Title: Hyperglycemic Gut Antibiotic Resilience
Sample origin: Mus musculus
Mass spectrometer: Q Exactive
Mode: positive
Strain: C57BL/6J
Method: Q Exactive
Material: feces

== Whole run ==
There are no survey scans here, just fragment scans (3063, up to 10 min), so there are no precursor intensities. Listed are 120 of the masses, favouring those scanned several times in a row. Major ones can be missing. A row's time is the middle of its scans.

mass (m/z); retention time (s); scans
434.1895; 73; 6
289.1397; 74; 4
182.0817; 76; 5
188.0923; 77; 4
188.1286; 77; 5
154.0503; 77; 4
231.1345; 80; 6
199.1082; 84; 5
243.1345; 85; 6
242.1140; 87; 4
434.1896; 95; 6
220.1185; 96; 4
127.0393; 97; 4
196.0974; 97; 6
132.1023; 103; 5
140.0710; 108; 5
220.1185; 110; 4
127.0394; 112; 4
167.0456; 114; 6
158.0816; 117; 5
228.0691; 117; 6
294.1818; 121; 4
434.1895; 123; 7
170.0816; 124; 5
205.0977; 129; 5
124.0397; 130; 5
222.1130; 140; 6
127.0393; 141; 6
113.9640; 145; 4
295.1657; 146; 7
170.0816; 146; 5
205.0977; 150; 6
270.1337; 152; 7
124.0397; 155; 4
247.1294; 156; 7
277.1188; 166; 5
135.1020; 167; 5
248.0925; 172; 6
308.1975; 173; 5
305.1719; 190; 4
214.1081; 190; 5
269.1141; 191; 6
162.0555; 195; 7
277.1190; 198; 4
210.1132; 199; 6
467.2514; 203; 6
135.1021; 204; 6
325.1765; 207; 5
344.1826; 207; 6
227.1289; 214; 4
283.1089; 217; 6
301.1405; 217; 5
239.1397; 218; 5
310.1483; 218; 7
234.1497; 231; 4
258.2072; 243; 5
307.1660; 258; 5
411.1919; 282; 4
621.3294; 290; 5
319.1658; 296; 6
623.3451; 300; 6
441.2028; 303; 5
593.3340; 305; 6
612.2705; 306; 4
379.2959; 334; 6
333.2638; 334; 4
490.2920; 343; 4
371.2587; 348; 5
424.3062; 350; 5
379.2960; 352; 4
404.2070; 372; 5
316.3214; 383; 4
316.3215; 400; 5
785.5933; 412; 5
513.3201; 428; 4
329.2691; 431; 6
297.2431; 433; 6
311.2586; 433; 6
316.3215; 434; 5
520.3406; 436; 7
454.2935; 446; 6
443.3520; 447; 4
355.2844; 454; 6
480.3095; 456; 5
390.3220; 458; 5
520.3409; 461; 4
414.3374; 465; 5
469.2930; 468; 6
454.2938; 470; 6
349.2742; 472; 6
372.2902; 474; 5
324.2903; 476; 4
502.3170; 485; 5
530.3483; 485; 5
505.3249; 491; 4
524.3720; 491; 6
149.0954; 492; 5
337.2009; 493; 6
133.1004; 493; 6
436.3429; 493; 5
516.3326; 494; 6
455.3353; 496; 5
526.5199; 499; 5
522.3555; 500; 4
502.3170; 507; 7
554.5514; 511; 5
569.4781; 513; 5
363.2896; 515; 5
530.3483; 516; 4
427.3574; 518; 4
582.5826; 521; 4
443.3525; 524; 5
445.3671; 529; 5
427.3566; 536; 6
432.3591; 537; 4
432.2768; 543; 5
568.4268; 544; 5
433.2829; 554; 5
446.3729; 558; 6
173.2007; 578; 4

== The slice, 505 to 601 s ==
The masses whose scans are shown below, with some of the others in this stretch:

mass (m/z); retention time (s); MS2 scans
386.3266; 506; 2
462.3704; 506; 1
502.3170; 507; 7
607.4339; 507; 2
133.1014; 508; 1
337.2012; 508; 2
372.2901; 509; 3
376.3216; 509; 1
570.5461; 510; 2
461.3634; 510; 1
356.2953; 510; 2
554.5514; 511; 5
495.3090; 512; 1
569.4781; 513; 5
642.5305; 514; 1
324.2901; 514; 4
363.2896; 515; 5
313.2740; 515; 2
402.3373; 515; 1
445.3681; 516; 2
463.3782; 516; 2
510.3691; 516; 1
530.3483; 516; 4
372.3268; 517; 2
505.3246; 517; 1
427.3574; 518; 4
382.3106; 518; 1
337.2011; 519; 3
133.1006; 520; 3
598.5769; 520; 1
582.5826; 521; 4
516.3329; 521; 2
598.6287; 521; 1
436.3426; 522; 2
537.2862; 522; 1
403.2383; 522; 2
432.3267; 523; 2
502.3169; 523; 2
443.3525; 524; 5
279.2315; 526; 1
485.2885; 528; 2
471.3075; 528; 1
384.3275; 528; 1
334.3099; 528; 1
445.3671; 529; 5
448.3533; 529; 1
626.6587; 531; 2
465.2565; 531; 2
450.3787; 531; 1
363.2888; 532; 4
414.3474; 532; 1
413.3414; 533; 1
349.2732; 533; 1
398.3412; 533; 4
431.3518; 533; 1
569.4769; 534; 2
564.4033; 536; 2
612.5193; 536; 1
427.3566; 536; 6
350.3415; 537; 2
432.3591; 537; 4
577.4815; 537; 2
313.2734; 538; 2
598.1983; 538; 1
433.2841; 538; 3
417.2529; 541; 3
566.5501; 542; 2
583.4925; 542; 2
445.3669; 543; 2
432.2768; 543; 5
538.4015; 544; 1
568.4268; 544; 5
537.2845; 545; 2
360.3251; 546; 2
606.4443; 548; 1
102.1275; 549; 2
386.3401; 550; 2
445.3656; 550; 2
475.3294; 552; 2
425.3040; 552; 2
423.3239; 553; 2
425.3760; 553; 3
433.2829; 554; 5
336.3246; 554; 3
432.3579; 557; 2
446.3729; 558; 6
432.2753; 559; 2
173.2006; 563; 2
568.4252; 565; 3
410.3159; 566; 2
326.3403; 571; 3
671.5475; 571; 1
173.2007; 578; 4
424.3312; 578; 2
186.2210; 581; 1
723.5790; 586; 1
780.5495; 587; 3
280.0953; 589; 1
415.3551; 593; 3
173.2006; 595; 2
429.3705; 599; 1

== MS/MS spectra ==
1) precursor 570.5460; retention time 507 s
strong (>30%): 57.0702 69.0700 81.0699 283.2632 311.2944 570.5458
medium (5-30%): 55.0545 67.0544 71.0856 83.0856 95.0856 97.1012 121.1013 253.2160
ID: C35H72NO4+; most likely C35H68O4 as [M+NH4]+. No structure assigned.
Peaks:
- 55.0545: C4H7+
- 57.0702: C4H9+
- 67.0544: C5H7+
- 69.0700: C5H9+
- 71.0856: C5H11+
- 81.0699: C6H9+
- 83.0856: C6H11+
- 95.0856: C7H11+
- 97.1012: C7H13+
- 121.1013: C9H13+
- 253.2160: C16H29O2+
- 283.2632: C18H35O2+
- 311.2944: C20H39O2+
- 570.5458: C35H72NO4+ (precursor)

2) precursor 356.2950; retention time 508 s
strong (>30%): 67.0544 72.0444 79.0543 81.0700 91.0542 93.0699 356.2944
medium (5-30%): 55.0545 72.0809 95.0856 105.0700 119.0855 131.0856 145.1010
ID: Tentatively the lipid FA 22:6 amide of dimethylamine (C24H37NO, [M+H]+).
Peaks:
- 55.0545: C4H7+
- 67.0544: C5H7+
- 72.0444: C3H6NO+
- 72.0809: C4H10N+
- 79.0543: C6H7+
- 81.0700: C6H9+
- 91.0542: C7H7+
- 93.0699: C7H9+
- 95.0856: C7H11+
- 105.0700: C8H9+
- 119.0855: C9H11+
- 131.0856: C10H11+
- 145.1010: C11H13+
- 356.2944: C24H38NO+ (precursor)

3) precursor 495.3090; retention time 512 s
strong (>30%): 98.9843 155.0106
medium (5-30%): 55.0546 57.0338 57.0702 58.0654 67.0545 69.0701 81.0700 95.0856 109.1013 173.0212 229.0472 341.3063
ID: C24H48O8P+; most likely C24H47O8P as [M+H]+. No structure assigned.
Peaks:
- 55.0546: C4H7+
- 57.0338: C3H5O+
- 57.0702: C4H9+
- 67.0545: C5H7+
- 69.0701: C5H9+
- 81.0700: C6H9+
- 95.0856: C7H11+
- 98.9843: H4O4P+
- 109.1013: C8H13+
- 155.0106: C3H8O5P+
- 173.0212: C3H10O6P+
- 229.0472: C6H14O7P+
- 341.3063: C21H41O3+

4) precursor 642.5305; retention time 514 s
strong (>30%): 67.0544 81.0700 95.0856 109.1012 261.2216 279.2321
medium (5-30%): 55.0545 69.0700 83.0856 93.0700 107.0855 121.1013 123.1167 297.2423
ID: Tentative composition C37H72NO7+.
Peaks:
- 55.0545: C4H7+
- 67.0544: C5H7+
- 69.0700: C5H9+
- 81.0700: C6H9+
- 83.0856: C6H11+
- 93.0700: C7H9+
- 95.0856: C7H11+
- 107.0855: C8H11+
- 109.1012: C8H13+
- 121.1013: C9H13+
- 123.1167: C9H15+
- 261.2216: C18H29O+
- 279.2321: C18H31O2+
- 297.2423: C18H33O3+

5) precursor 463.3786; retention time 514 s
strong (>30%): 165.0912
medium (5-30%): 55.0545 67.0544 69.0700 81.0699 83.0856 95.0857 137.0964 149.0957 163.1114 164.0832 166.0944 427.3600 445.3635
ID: [M+H]+ of C29H50O4; a weak lead is Cc1c(C)c2c(c(C)c1O)CCC(C)(CCCC(C)CCCC(C)(O)CCCC(C)(C)O)O2 or something close to it.
Possible structures for C29H50O4 [M+H]+ (probability):
- Cc1c(C)c2c(c(C)c1O)CCC(C)(CCCC(C)CCCC(C)(O)CCCC(C)(C)O)O2: 32%
- Cc1c(C)c2c(c(C)c1O)CC(OO)C(C)(CCCC(C)CCCC(C)CCCC(C)C)O2: 6%
- CC1=C(C)C(=O)C(CCC(C)(O)CCCC(C)CCCC(C)CCCC(C)CO)=C(C)C1=O: 3%
- none of these: 59%
Peaks:
- 55.0545: C4H7+
- 67.0544: C5H7+
- 69.0700: C5H9+
- 81.0699: C6H9+
- 83.0856: C6H11+
- 95.0857: C7H11+
- 137.0964: C9H13O+
- 149.0957: C10H13O+
- 163.1114: C11H15O+
- 164.0832: C10H12O2+•
- 165.0912: C10H13O2+

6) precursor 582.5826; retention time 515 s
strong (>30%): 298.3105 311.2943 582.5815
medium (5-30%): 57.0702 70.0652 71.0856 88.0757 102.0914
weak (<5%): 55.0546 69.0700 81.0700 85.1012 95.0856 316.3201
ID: Composition C37H76NO3+; not identified further.
Peaks:
- 55.0546: C4H7+
- 57.0702: C4H9+
- 69.0700: C5H9+
- 71.0856: C5H11+
- 81.0700: C6H9+
- 85.1012: C6H13+
- 95.0856: C7H11+
- 298.3105: C19H40NO+
- 311.2943: C20H39O2+
- 316.3201: C19H42NO2+
- 582.5815: C37H76NO3+ (precursor)

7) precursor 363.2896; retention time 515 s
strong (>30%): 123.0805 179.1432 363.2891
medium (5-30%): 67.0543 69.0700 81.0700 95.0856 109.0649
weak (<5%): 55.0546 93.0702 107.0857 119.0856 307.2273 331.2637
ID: [M+H]+ of C23H38O3; a weak lead is methyl 11-(3,4-dimethyl-5-pentylfuran-2-yl)undec-10-enoate, CCCCCc1oc(C=CCCCCCCCCC(=O)OC)c(C)c1C or something close to it. Class: Fatty Acyls.
Peaks:
- 55.0546: C4H7+
- 67.0543: C5H7+
- 69.0700: C5H9+
- 81.0700: C6H9+
- 93.0702: C7H9+
- 95.0856: C7H11+
- 107.0857: C8H11+
- 109.0649: C7H9O+
- 119.0856: C9H11+
- 123.0805: C8H11O+
- 179.1432: C12H19O+
- 307.2273: C19H31O3+ (C4H8 lost)
- 331.2637: C22H35O2+ (CH4O lost)
- 363.2891: C23H39O3+ (precursor)

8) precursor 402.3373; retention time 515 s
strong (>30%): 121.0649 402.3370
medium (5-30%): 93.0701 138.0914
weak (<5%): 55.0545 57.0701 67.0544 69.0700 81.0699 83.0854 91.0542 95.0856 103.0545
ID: C26H44NO2+; most likely C26H43NO2 as [M+H]+. No structure assigned.
Peaks:
- 55.0545: C4H7+
- 69.0700: C5H9+
- 91.0542: C7H7+
- 93.0701: C7H9+
- 95.0856: C7H11+
- 121.0649: C8H9O+
- 138.0914: C8H12NO+
- 402.3370: C26H44NO2+ (precursor)

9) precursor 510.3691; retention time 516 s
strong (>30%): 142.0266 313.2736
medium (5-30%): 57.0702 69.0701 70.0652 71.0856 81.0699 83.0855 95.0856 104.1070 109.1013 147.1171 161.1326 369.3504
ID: Tentative composition C29H53NO4P+.
Peaks:
- 57.0702: C4H9+
- 69.0701: C5H9+
- 70.0652: C4H8N+
- 71.0856: C5H11+
- 81.0699: C6H9+
- 83.0855: C6H11+
- 95.0856: C7H11+
- 104.1070: C5H14NO+
- 109.1013: C8H13+
- 142.0266: C2H9NO4P+
- 147.1171: C11H15+
- 161.1326: C12H17+
- 369.3504: C27H45+

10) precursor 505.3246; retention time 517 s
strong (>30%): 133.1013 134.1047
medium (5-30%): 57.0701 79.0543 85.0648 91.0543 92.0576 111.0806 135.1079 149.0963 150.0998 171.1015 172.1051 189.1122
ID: Small ions: 149.0963 C10H13O+, 133.1013 C10H13+, 111.0806 C7H11O+, 91.0543 C7H7+, 85.0648 C5H9O+, 79.0543 C6H7+, 57.0701 C4H9+. Often a marker: 91.0543 (benzyl or tropylium); isomers are possible.

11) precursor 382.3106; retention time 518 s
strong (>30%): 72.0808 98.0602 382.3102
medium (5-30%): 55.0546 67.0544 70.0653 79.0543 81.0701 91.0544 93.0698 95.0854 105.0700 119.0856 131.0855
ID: Tentatively the lipid FA 22:6 amide of pyrrolidine (C26H39NO, [M+H]+).
Peaks:
- 55.0546: C4H7+
- 67.0544: C5H7+
- 70.0653: C4H8N+
- 72.0808: C4H10N+
- 79.0543: C6H7+
- 81.0701: C6H9+
- 91.0544: C7H7+
- 93.0698: C7H9+
- 95.0854: C7H11+
- 98.0602: C5H8NO+
- 105.0700: C8H9+
- 119.0856: C9H11+
- 131.0855: C10H11+
- 382.3102: C26H40NO+ (precursor)

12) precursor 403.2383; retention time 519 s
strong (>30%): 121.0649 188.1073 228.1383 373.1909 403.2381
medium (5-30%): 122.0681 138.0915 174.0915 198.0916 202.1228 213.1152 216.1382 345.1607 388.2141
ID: Tentative formulas, best first: C26H31N2O2+ 0.83. The first would be C26H30N2O2 as [M+H]+. If C26H31N2O2+: peaks explained: 373.1909 C24H25N2O2+, 345.1607 C22H21N2O2+, 228.1383 C15H18NO+, 216.1382 C14H18NO+, 202.1228 C13H16NO+, 198.0916 C13H12NO+, 188.1073 C12H14NO+, 174.0915 C11H12NO+, 138.0915 C8H12NO+, 121.0649 C8H9O+.

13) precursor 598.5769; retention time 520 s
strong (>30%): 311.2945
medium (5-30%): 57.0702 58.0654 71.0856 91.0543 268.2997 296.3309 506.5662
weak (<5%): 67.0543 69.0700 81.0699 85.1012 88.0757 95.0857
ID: Composition C37H76NO4+; not identified further.
Peaks:
- 57.0702: C4H9+
- 71.0856: C5H11+
- 91.0543: C7H7+
- 95.0857: C7H11+
- 268.2997: C18H38N+
- 296.3309: C20H42N+
- 311.2945: C20H39O2+
- 506.5662: C35H72N+ (C2H4O4 lost)

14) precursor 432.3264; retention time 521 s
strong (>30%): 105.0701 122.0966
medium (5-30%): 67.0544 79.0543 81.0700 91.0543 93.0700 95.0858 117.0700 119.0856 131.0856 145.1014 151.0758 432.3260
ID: C30H42NO+; most likely C30H41NO as [M+H]+. No structure assigned.
Peaks:
- 67.0544: C5H7+
- 79.0543: C6H7+
- 81.0700: C6H9+
- 91.0543: C7H7+
- 93.0700: C7H9+
- 95.0858: C7H11+
- 105.0701: C8H9+
- 117.0700: C9H9+
- 119.0856: C9H11+
- 122.0966: C8H12N+
- 131.0856: C10H11+
- 145.1014: C11H13+
- 432.3260: C30H42NO+ (precursor)

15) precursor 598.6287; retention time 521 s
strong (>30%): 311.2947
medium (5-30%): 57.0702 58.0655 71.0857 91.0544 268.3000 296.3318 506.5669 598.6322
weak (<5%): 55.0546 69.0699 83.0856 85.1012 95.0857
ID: C42H80N+; most likely C42H80N as [M]+. No structure assigned.

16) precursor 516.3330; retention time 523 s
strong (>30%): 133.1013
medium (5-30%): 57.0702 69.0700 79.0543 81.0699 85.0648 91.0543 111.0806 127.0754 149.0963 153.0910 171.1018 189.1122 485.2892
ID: C30H46NO6+; most likely C30H42O6 as [M+NH4]+. No structure assigned.
Peaks:
- 57.0702: C4H9+
- 69.0700: C5H9+
- 79.0543: C6H7+
- 81.0699: C6H9+
- 85.0648: C5H9O+
- 91.0543: C7H7+
- 111.0806: C7H11O+
- 127.0754: C7H11O2+
- 133.1013: C10H13+
- 149.0963: C10H13O+
- 153.0910: C9H13O2+
- 171.1018: C9H15O3+
- 189.1122: C9H17O4+
- 485.2892: C29H41O6+ (CH5N lost)

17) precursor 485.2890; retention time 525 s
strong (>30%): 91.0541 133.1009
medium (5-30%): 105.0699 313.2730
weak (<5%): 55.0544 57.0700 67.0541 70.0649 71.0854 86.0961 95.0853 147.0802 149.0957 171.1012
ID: Likely CCCc1ccc(C2OC(C(O)CO)C3OC(c4ccc(CCC)cc4)OC(CCC)C3O2)cc1 (C29H40O6, [M+H]+).
Possible structures for C29H40O6 [M+H]+ (probability):
- CCCc1ccc(C2OC(C(O)CO)C3OC(c4ccc(CCC)cc4)OC(CCC)C3O2)cc1: 86%
- none of these: 14%
Peaks:
- 91.0541: C7H7+ benzyl/tropylium
- 105.0699: C8H9+
- 133.1009: C10H13+
- 149.0957: C10H13O+

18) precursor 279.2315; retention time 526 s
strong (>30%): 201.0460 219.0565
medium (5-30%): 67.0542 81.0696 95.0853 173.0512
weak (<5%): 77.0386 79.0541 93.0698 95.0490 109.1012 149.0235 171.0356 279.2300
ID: Composition C18H31O2+; not identified further. Possibly formed in the source.

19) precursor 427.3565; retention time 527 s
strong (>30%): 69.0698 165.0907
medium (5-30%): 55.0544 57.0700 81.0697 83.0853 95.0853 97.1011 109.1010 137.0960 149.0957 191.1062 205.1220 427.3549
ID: C29H47O2+; most likely C29H46O2 as [M+H]+. No structure assigned. Class: Prenol lipids.
Possible structures for C29H46O2 [M+H]+ (probability):
- CC(C)=CCCC(C)=CCCC(C)CCCC1(C)CCc2c(C)c(O)c(C)c(C)c2O1: 49%
- none of these: 51%
Peaks:
- 55.0544: C4H7+
- 57.0700: C4H9+
- 69.0698: C5H9+
- 81.0697: C6H9+
- 83.0853: C6H11+
- 95.0853: C7H11+
- 97.1011: C7H13+
- 109.1010: C8H13+
- 137.0960: C9H13O+
- 149.0957: C10H13O+
- 165.0907: C10H13O2+
- 191.1062: C12H15O2+
- 205.1220: C13H17O2+
- 427.3549: C29H47O2+ (precursor)

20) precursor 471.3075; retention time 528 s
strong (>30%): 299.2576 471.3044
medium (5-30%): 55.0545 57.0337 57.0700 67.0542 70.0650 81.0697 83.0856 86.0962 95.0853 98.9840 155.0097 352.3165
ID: Small ions: 95.0853 C7H11+, 86.0962 C5H12N+, 83.0856 C6H11+, 81.0697 C6H9+, 70.0650 C4H8N+, 67.0542 C5H7+, 57.0700 C4H9+, 57.0337 C3H5O+, 55.0545 C4H7+. Often a marker: 86.0962 (leucine or isoleucine immonium), 70.0650 (proline immonium); isomers are possible.

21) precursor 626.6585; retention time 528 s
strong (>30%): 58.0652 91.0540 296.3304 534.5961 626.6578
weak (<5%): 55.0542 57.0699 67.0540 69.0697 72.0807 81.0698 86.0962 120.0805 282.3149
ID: [M]+ of C44H84N; a weak lead is benzyl-methyl-dioctadecylazanium, CCCCCCCCCCCCCCCCCC[N+](C)(CCCCCCCCCCCCCCCCCC)Cc1ccccc1 or something close to it.
Peaks:
- 55.0542: C4H7+
- 57.0699: C4H9+
- 58.0652: C3H8N+
- 67.0540: C5H7+
- 69.0697: C5H9+
- 72.0807: C4H10N+
- 81.0698: C6H9+
- 86.0962: C5H12N+
- 91.0540: C7H7+
- 120.0805: C8H10N+
- 282.3149: C19H40N+
- 296.3304: C20H42N+
- 534.5961: C37H76N+ (C7H8 lost)
- 626.6578: C44H84N+ (precursor)

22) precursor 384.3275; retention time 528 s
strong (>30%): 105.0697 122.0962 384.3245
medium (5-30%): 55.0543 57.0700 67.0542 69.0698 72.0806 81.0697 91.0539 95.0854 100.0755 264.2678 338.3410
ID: C26H42NO+; most likely C26H41NO as [M+H]+. No structure assigned. Class: Fatty Acyls.
Peaks:
- 55.0543: C4H7+
- 57.0700: C4H9+
- 67.0542: C5H7+
- 69.0698: C5H9+
- 72.0806: C4H10N+
- 81.0697: C6H9+
- 91.0539: C7H7+
- 95.0854: C7H11+
- 100.0755: C5H10NO+
- 105.0697: C8H9+
- 122.0962: C8H12N+
- 264.2678: C18H34N+
- 384.3245: C26H42NO+ (precursor)

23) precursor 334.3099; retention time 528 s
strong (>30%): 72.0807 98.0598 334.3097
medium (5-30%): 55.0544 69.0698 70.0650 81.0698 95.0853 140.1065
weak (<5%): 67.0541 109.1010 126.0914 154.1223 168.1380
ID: Composition C22H40NO+; not identified further. Class: Pyrrolidines.
Peaks:
- 55.0544: C4H7+
- 67.0541: C5H7+
- 69.0698: C5H9+
- 70.0650: C4H8N+
- 72.0807: C4H10N+
- 81.0698: C6H9+
- 95.0853: C7H11+
- 98.0598: C5H8NO+
- 109.1010: C8H13+
- 126.0914: C7H12NO+
- 140.1065: C8H14NO+
- 154.1223: C9H16NO+
- 168.1380: C10H18NO+
- 334.3097: C22H40NO+ (precursor)

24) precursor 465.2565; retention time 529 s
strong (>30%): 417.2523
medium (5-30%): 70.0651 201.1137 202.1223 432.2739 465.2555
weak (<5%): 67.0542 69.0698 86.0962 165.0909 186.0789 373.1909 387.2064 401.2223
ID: Precursor loses CH4S to 417.2523. Small ions: 70.0651 C4H8N+.

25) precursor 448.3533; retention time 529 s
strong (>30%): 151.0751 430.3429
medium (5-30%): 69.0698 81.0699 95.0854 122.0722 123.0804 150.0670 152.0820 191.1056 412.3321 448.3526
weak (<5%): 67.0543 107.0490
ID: Best formula C26H45N3O3 as [M+H]+; not identified further.
Peaks:
- 67.0543: C5H7+
- 69.0698: C5H9+
- 81.0699: C6H9+
- 95.0854: C7H11+
- 107.0490: C7H7O+
- 122.0722: C6H8N3+
- 123.0804: C8H11O+
- 150.0670: C7H8N3O+
- 151.0751: C9H11O2+
- 152.0820: C7H10N3O+
- 191.1056: C10H13N3O+•
- 412.3321: C26H42N3O+ (2 H2O lost)
- 430.3429: C26H44N3O2+ (H2O lost)
- 448.3526: C26H46N3O3+ (precursor)

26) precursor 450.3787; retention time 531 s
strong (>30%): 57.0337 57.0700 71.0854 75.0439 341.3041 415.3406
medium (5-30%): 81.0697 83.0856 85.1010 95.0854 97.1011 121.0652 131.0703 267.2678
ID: [M+NH4]+ of C24H48O6; a weak lead is 3-(2,3-Dihydroxypropoxy)-2-hydroxypropyl stearate, CCCCCCCCCCCCCCCCCC(=O)OCC(O)COCC(O)CO or something close to it.
Peaks:
- 57.0337: C3H5O+
- 57.0700: C4H9+
- 71.0854: C5H11+
- 75.0439: C3H7O2+
- 81.0697: C6H9+
- 83.0856: C6H11+
- 85.1010: C6H13+
- 95.0854: C7H11+
- 97.1011: C7H13+
- 121.0652: C8H9O+
- 131.0703: C6H11O3+
- 341.3041: C21H41O3+
- 415.3406: C24H47O5+ (H2O + NH3 lost)

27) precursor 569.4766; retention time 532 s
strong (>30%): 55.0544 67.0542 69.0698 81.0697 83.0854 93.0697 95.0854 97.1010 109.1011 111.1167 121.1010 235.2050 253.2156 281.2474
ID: Small ions: 121.1010 C9H13+, 111.1167 C8H15+, 109.1011 C8H13+, 97.1010 C7H13+, 95.0854 C7H11+, 93.0697 C7H9+, 83.0854 C6H11+, 81.0697 C6H9+, 69.0698 C5H9+, 67.0542 C5H7+, 55.0544 C4H7+.

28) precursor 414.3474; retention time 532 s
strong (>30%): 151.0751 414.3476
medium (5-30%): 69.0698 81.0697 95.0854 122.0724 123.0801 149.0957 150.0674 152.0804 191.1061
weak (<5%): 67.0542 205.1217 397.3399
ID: Small ions: 95.0854 C7H11+, 81.0697 C6H9+, 69.0698 C5H9+.

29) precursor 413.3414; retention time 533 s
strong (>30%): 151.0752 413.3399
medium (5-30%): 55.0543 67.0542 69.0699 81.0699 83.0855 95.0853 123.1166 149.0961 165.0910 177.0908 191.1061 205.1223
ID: Composition C28H45O2+; not identified further.
Possible structures for C28H44O2 [M+H]+ (probability):
- CC(C)=CCCC(C)CCCC(C)=CCCC1(C)CCc2cc(O)c(C)c(C)c2O1: 27%
- CC(=CCCC1(C)CCc2c(C)c(O)cc(C)c2O1)CCC=C(C)CCCC(C)C: 13%
- none of these: 60%
Peaks:
- 55.0543: C4H7+
- 67.0542: C5H7+
- 69.0699: C5H9+
- 81.0699: C6H9+
- 83.0855: C6H11+
- 95.0853: C7H11+
- 123.1166: C9H15+
- 149.0961: C10H13O+
- 151.0752: C9H11O2+
- 165.0910: C10H13O2+
- 177.0908: C11H13O2+
- 191.1061: C12H15O2+
- 205.1223: C13H17O2+
- 413.3399: C28H45O2+ (precursor)

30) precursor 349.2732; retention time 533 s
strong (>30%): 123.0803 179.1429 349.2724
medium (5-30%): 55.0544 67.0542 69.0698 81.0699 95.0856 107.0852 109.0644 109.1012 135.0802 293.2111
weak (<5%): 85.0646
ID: [M+H]+ of C22H36O3; a weak lead is 12,15-Epoxy-13,14-dimethyleicosa-10,12,14-trienoic acid, CCCCCc1oc(C=CCCCCCCCCC(=O)O)c(C)c1C or something close to it.
Peaks:
- 55.0544: C4H7+
- 67.0542: C5H7+
- 69.0698: C5H9+
- 81.0699: C6H9+
- 85.0646: C5H9O+
- 95.0856: C7H11+
- 107.0852: C8H11+
- 109.0644: C7H9O+
- 109.1012: C8H13+
- 123.0803: C8H11O+
- 135.0802: C9H11O+
- 179.1429: C12H19O+
- 293.2111: C18H29O3+ (C4H8 lost)
- 349.2724: C22H37O3+ (precursor)

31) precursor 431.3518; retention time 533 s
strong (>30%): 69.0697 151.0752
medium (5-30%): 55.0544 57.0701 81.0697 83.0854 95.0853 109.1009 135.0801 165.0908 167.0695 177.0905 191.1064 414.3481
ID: Composition C28H47O3+; not identified further. Class: Prenol lipids.
Peaks:
- 55.0544: C4H7+
- 57.0701: C4H9+
- 69.0697: C5H9+
- 81.0697: C6H9+
- 83.0854: C6H11+
- 95.0853: C7H11+
- 109.1009: C8H13+
- 135.0801: C9H11O+
- 151.0752: C9H11O2+
- 165.0908: C10H13O2+
- 167.0695: C9H11O3+
- 177.0905: C11H13O2+
- 191.1064: C12H15O2+
- 414.3481: C28H46O2+•

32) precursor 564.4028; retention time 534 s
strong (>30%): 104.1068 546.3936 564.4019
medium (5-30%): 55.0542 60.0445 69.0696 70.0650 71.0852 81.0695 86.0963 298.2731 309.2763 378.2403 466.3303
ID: Composition C36H54NO4+; not identified further.
Peaks:
- 55.0542: C4H7+
- 60.0445: C2H6NO+
- 69.0696: C5H9+
- 70.0650: C4H8N+
- 71.0852: C5H11+
- 81.0695: C6H9+
- 86.0963: C5H12N+
- 104.1068: C5H14NO+
- 298.2731: C18H36NO2+
- 466.3303: C30H44NO3+ (C6H10O lost)
- 546.3936: C36H52NO3+ (H2O lost)
- 564.4019: C36H54NO4+ (precursor)

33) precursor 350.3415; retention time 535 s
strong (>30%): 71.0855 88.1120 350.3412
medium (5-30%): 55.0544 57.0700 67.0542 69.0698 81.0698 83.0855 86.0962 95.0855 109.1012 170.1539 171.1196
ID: [M+H]+ of *NCCCCC with * = one 18:2 acyl chain, C23H43NO; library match, given at the level the spectrum supports. The chain is known only by its carbons and double bonds.
Peaks:
- 55.0544: C4H7+
- 57.0700: C4H9+
- 67.0542: C5H7+
- 69.0698: C5H9+
- 71.0855: C5H11+
- 81.0698: C6H9+
- 83.0855: C6H11+
- 86.0962: C5H12N+
- 88.1120: C5H14N+
- 95.0855: C7H11+
- 109.1012: C8H13+
- 170.1539: C10H20NO+
- 350.3412: C23H44NO+ (precursor)

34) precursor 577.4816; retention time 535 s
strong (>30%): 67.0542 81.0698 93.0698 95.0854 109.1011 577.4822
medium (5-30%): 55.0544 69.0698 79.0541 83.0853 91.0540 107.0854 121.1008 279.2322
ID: Tentative composition C36H65O5+. This scan alone may not settle the call.
Peaks:
- 55.0544: C4H7+
- 67.0542: C5H7+
- 69.0698: C5H9+
- 79.0541: C6H7+
- 81.0698: C6H9+
- 83.0853: C6H11+
- 91.0540: C7H7+
- 93.0698: C7H9+
- 95.0854: C7H11+
- 107.0854: C8H11+
- 109.1011: C8H13+
- 121.1008: C9H13+
- 279.2322: C18H31O2+
- 577.4822: C36H65O5+ (precursor)

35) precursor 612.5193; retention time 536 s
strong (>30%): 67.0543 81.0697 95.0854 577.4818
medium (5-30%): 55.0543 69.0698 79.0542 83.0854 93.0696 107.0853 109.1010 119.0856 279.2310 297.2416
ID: Tentative composition C36H70NO6+.
Peaks:
- 55.0543: C4H7+
- 67.0543: C5H7+
- 69.0698: C5H9+
- 79.0542: C6H7+
- 81.0697: C6H9+
- 83.0854: C6H11+
- 93.0696: C7H9+
- 95.0854: C7H11+
- 107.0853: C8H11+
- 109.1010: C8H13+
- 119.0856: C9H11+
- 279.2310: C18H31O2+
- 297.2416: C18H33O3+
- 577.4818: C36H65O5+ (H2O + NH3 lost)

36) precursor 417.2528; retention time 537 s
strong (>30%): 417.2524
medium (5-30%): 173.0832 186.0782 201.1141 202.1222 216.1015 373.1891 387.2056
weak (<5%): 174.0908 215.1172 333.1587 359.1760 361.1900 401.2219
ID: Precursor loses C4H8 to 361.1900. Tentative formulas, best first: C27H33N2O2+ 0.11.

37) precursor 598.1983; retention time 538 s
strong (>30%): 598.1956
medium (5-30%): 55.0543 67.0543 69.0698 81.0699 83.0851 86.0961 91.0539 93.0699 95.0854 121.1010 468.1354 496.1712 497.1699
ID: Small ions: 121.1010 C9H13+, 95.0854 C7H11+, 93.0699 C7H9+, 91.0539 C7H7+, 86.0961 C5H12N+, 83.0851 C6H11+, 81.0699 C6H9+, 69.0698 C5H9+, 67.0543 C5H7+, 55.0543 C4H7+. Often a marker: 91.0539 (benzyl or tropylium), 86.0961 (leucine or isoleucine immonium); isomers are possible.

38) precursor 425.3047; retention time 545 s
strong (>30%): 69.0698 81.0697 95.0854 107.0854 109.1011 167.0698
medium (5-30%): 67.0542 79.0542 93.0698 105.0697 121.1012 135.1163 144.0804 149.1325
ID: C28H41O3+; most likely C28H40O3 as [M+H]+. No structure assigned.
Possible structures for C28H40O3 [M+H]+ (probability):
- COC1=CC(=O)C(C)=C(CC=C(C)CCC=C(C)CCC=C(C)CCC=C(C)C)C1=O: 45%
- COC1=CC(=O)C(CC=C(C)CCC=C(C)CCC=C(C)CCC=C(C)C)=C(C)C1=O (in silico): 3%
- none of these: 52%
Peaks:
- 67.0542: C5H7+
- 69.0698: C5H9+
- 79.0542: C6H7+
- 81.0697: C6H9+
- 93.0698: C7H9+
- 95.0854: C7H11+
- 105.0697: C8H9+
- 107.0854: C8H11+
- 109.1011: C8H13+
- 121.1012: C9H13+
- 135.1163: C10H15+
- 149.1325: C11H17+
- 167.0698: C9H11O3+

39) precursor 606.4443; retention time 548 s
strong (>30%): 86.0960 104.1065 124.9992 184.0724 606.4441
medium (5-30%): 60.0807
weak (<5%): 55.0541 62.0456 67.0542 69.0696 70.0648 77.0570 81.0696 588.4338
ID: Small ions: 104.1065 C5H14NO+, 86.0960 C5H12N+, 60.0807 C3H10N+. Often a marker: 104.1065 (choline); isomers are possible.

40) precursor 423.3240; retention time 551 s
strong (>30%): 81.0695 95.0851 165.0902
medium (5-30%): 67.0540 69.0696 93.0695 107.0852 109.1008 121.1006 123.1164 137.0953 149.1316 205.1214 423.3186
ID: Composition C29H43O2+; not identified further.
Peaks:
- 67.0540: C5H7+
- 69.0696: C5H9+
- 81.0695: C6H9+
- 93.0695: C7H9+
- 95.0851: C7H11+
- 107.0852: C8H11+
- 109.1008: C8H13+
- 121.1006: C9H13+
- 123.1164: C9H15+
- 137.0953: C9H13O+
- 149.1316: C11H17+
- 165.0902: C10H13O2+
- 205.1214: C13H17O2+

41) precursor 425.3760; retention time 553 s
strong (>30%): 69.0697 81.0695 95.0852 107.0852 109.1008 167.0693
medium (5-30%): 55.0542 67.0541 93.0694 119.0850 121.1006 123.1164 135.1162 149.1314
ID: Composition C30H49O+; not identified further.
Peaks:
- 55.0542: C4H7+
- 67.0541: C5H7+
- 69.0697: C5H9+
- 81.0695: C6H9+
- 93.0694: C7H9+
- 95.0852: C7H11+
- 107.0852: C8H11+
- 109.1008: C8H13+
- 119.0850: C9H11+
- 121.1006: C9H13+
- 123.1164: C9H15+
- 135.1162: C10H15+

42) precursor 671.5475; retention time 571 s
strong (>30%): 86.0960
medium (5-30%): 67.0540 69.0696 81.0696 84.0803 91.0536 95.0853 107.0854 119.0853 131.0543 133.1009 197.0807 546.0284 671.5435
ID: Small ions: 133.1009 C10H13+, 119.0853 C9H11+, 107.0854 C8H11+, 95.0853 C7H11+, 91.0536 C7H7+, 86.0960 C5H12N+, 84.0803 C5H10N+, 81.0696 C6H9+, 69.0696 C5H9+, 67.0540 C5H7+. Often a marker: 86.0960 (leucine or isoleucine immonium), 84.0803 (lysine or pipecolate immonium); isomers are possible.

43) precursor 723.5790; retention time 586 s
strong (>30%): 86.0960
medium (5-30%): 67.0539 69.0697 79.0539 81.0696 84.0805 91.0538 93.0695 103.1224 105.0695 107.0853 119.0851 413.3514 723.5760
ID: Small ions: 119.0851 C9H11+, 107.0853 C8H11+, 105.0695 C8H9+, 103.1224 C5H15N2+, 93.0695 C7H9+, 91.0538 C7H7+, 86.0960 C5H12N+, 84.0805 C5H10N+, 81.0696 C6H9+, 79.0539 C6H7+, 69.0697 C5H9+, 67.0539 C5H7+. Often a marker: 91.0538 (benzyl or tropylium), 86.0960 (leucine or isoleucine immonium); isomers are possible.

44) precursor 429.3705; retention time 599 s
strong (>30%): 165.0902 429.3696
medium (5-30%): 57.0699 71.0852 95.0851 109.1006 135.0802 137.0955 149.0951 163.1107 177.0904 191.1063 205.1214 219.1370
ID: Small ions: 109.1006 C8H13+, 95.0851 C7H11+, 71.0852 C5H11+, 57.0699 C4H9+.

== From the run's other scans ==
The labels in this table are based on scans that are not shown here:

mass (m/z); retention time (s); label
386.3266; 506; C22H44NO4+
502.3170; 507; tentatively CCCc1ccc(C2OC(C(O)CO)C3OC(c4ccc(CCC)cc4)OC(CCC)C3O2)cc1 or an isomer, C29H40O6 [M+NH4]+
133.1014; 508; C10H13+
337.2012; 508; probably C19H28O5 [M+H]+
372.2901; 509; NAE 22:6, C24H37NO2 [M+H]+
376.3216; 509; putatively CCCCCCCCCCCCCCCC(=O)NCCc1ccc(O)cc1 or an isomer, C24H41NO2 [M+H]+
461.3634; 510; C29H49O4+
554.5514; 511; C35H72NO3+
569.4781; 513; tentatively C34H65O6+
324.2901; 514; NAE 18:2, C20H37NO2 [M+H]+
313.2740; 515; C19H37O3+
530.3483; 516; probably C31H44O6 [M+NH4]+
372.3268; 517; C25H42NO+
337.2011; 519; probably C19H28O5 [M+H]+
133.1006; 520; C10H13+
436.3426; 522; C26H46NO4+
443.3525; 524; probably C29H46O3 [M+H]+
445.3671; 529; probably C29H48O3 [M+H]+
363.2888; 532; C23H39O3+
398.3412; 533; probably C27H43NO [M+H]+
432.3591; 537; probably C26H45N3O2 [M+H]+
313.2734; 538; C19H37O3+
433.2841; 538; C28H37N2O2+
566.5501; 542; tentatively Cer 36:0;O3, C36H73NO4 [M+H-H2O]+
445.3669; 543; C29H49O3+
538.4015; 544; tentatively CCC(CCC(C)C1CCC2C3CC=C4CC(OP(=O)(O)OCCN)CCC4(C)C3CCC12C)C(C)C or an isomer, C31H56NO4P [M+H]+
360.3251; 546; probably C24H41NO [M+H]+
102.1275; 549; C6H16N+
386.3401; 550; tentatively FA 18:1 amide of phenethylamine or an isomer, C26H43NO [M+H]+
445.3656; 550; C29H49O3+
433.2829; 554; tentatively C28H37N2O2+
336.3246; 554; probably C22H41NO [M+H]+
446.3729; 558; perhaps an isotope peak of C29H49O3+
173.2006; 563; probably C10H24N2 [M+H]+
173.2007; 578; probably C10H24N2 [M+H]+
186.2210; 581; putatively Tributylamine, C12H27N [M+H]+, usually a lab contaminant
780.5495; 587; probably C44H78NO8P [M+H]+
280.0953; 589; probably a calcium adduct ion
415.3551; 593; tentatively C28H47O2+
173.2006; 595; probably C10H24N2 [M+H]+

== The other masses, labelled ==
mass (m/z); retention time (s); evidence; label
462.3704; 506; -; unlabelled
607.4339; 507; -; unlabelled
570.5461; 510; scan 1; probably C35H68O4 [M+NH4]+
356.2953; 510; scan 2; tentatively FA 22:6 amide of dimethylamine, C24H37NO [M+H]+
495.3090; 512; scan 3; probably C24H47O8P [M+H]+
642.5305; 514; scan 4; tentatively C37H72NO7+
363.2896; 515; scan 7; tentatively methyl 11-(3,4-dimethyl-5-pentylfuran-2-yl)undec-10-enoate or an isomer, C23H38O3 [M+H]+
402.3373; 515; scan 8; probably C26H43NO2 [M+H]+
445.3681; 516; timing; probably [M+H-H2O]+ of the molecule that gives 463.3782 (C29H50O4)
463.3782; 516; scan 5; tentatively Cc1c(C)c2c(c(C)c1O)CCC(C)(CCCC(C)CCCC(C)(O)CCCC(C)(C)O)O2 or an isomer, C29H50O4 [M+H]+
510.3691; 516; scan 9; tentatively C29H53NO4P+
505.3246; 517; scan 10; unlabelled
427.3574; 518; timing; probably [M+H-2H2O]+ of the molecule that gives 463.3782 (C29H50O4)
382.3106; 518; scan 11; tentatively FA 22:6 amide of pyrrolidine, C26H39NO [M+H]+
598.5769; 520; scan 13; C37H76NO4+
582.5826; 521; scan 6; C37H76NO3+
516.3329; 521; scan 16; probably C30H42O6 [M+NH4]+
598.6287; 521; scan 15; probably C42H80N [M]+
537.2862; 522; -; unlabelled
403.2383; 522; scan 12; unlabelled
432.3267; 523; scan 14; probably C30H41NO [M+H]+
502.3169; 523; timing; probably [M+NH4]+ of the molecule that gives 485.2885 (C29H40O6)
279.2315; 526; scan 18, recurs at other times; probably C18H31O2+ (perhaps background, or a peak's tail)
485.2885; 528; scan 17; likely CCCc1ccc(C2OC(C(O)CO)C3OC(c4ccc(CCC)cc4)OC(CCC)C3O2)cc1, C29H40O6 [M+H]+
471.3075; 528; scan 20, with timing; probably [M+K]+ of the molecule that gives 450.3787 (C24H48O6), usually a lab contaminant
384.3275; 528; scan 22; probably C26H41NO [M+H]+
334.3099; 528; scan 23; C22H40NO+
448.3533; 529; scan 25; probably C26H45N3O3 [M+H]+
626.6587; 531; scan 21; tentatively benzyl-methyl-dioctadecylazanium or an isomer, C44H84N [M]+, usually a lab contaminant
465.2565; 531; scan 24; unlabelled
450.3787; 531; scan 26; tentatively 3-(2,3-Dihydroxypropoxy)-2-hydroxypropyl stearate or an isomer, C24H48O6 [M+NH4]+, usually a lab contaminant
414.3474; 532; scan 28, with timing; probably [M+H-H2O]+ of the molecule that gives 432.3591 (C26H45N3O2)
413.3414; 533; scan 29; C28H45O2+
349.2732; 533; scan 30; tentatively 12,15-Epoxy-13,14-dimethyleicosa-10,12,14-trienoic acid or an isomer, C22H36O3 [M+H]+
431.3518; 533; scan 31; C28H47O3+
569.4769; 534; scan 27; unlabelled
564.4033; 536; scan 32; C36H54NO4+
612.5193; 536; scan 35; tentatively C36H70NO6+
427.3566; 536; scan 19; probably C29H46O2 [M+H]+
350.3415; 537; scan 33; probably C23H43NO [M+H]+
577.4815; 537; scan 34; tentatively C36H65O5+
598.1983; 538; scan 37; unlabelled
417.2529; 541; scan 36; unlabelled
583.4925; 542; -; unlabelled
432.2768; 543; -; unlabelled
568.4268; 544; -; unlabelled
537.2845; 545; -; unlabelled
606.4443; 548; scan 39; unlabelled
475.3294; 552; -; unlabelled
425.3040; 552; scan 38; probably C28H40O3 [M+H]+
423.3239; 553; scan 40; C29H43O2+
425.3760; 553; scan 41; C30H49O+
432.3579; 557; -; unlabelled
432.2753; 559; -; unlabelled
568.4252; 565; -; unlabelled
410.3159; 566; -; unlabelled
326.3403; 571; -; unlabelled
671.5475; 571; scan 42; unlabelled
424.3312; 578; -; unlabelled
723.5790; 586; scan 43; unlabelled
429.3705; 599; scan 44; unlabelled

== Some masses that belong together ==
- At 516 s, 3 masses probably come from one molecule, tentatively Cc1c(C)c2c(c(C)c1O)CCC(C)(CCCC(C)CCCC(C)(O)CCCC(C)(C)O)O2 or an isomer (C29H50O4): 463.3782 [M+H]+, 445.3681 [M+H-H2O]+ and 427.3574 [M+H-2H2O]+.
- At 528 s, 2 masses probably come from one molecule, likely CCCc1ccc(C2OC(C(O)CO)C3OC(c4ccc(CCC)cc4)OC(CCC)C3O2)cc1 (C29H40O6): 485.2885 [M+H]+ and 502.3169 [M+NH4]+.
- At 531 s, 2 masses probably come from one molecule, tentatively 3-(2,3-Dihydroxypropoxy)-2-hydroxypropyl stearate or an isomer (C24H48O6), usually a lab contaminant: 450.3787 [M+NH4]+ and 471.3075 [M+K]+.
- At 537 s, 2 masses probably come from one molecule, C26H45N3O2: 432.3591 [M+H]+ and 414.3474 [M+H-H2O]+.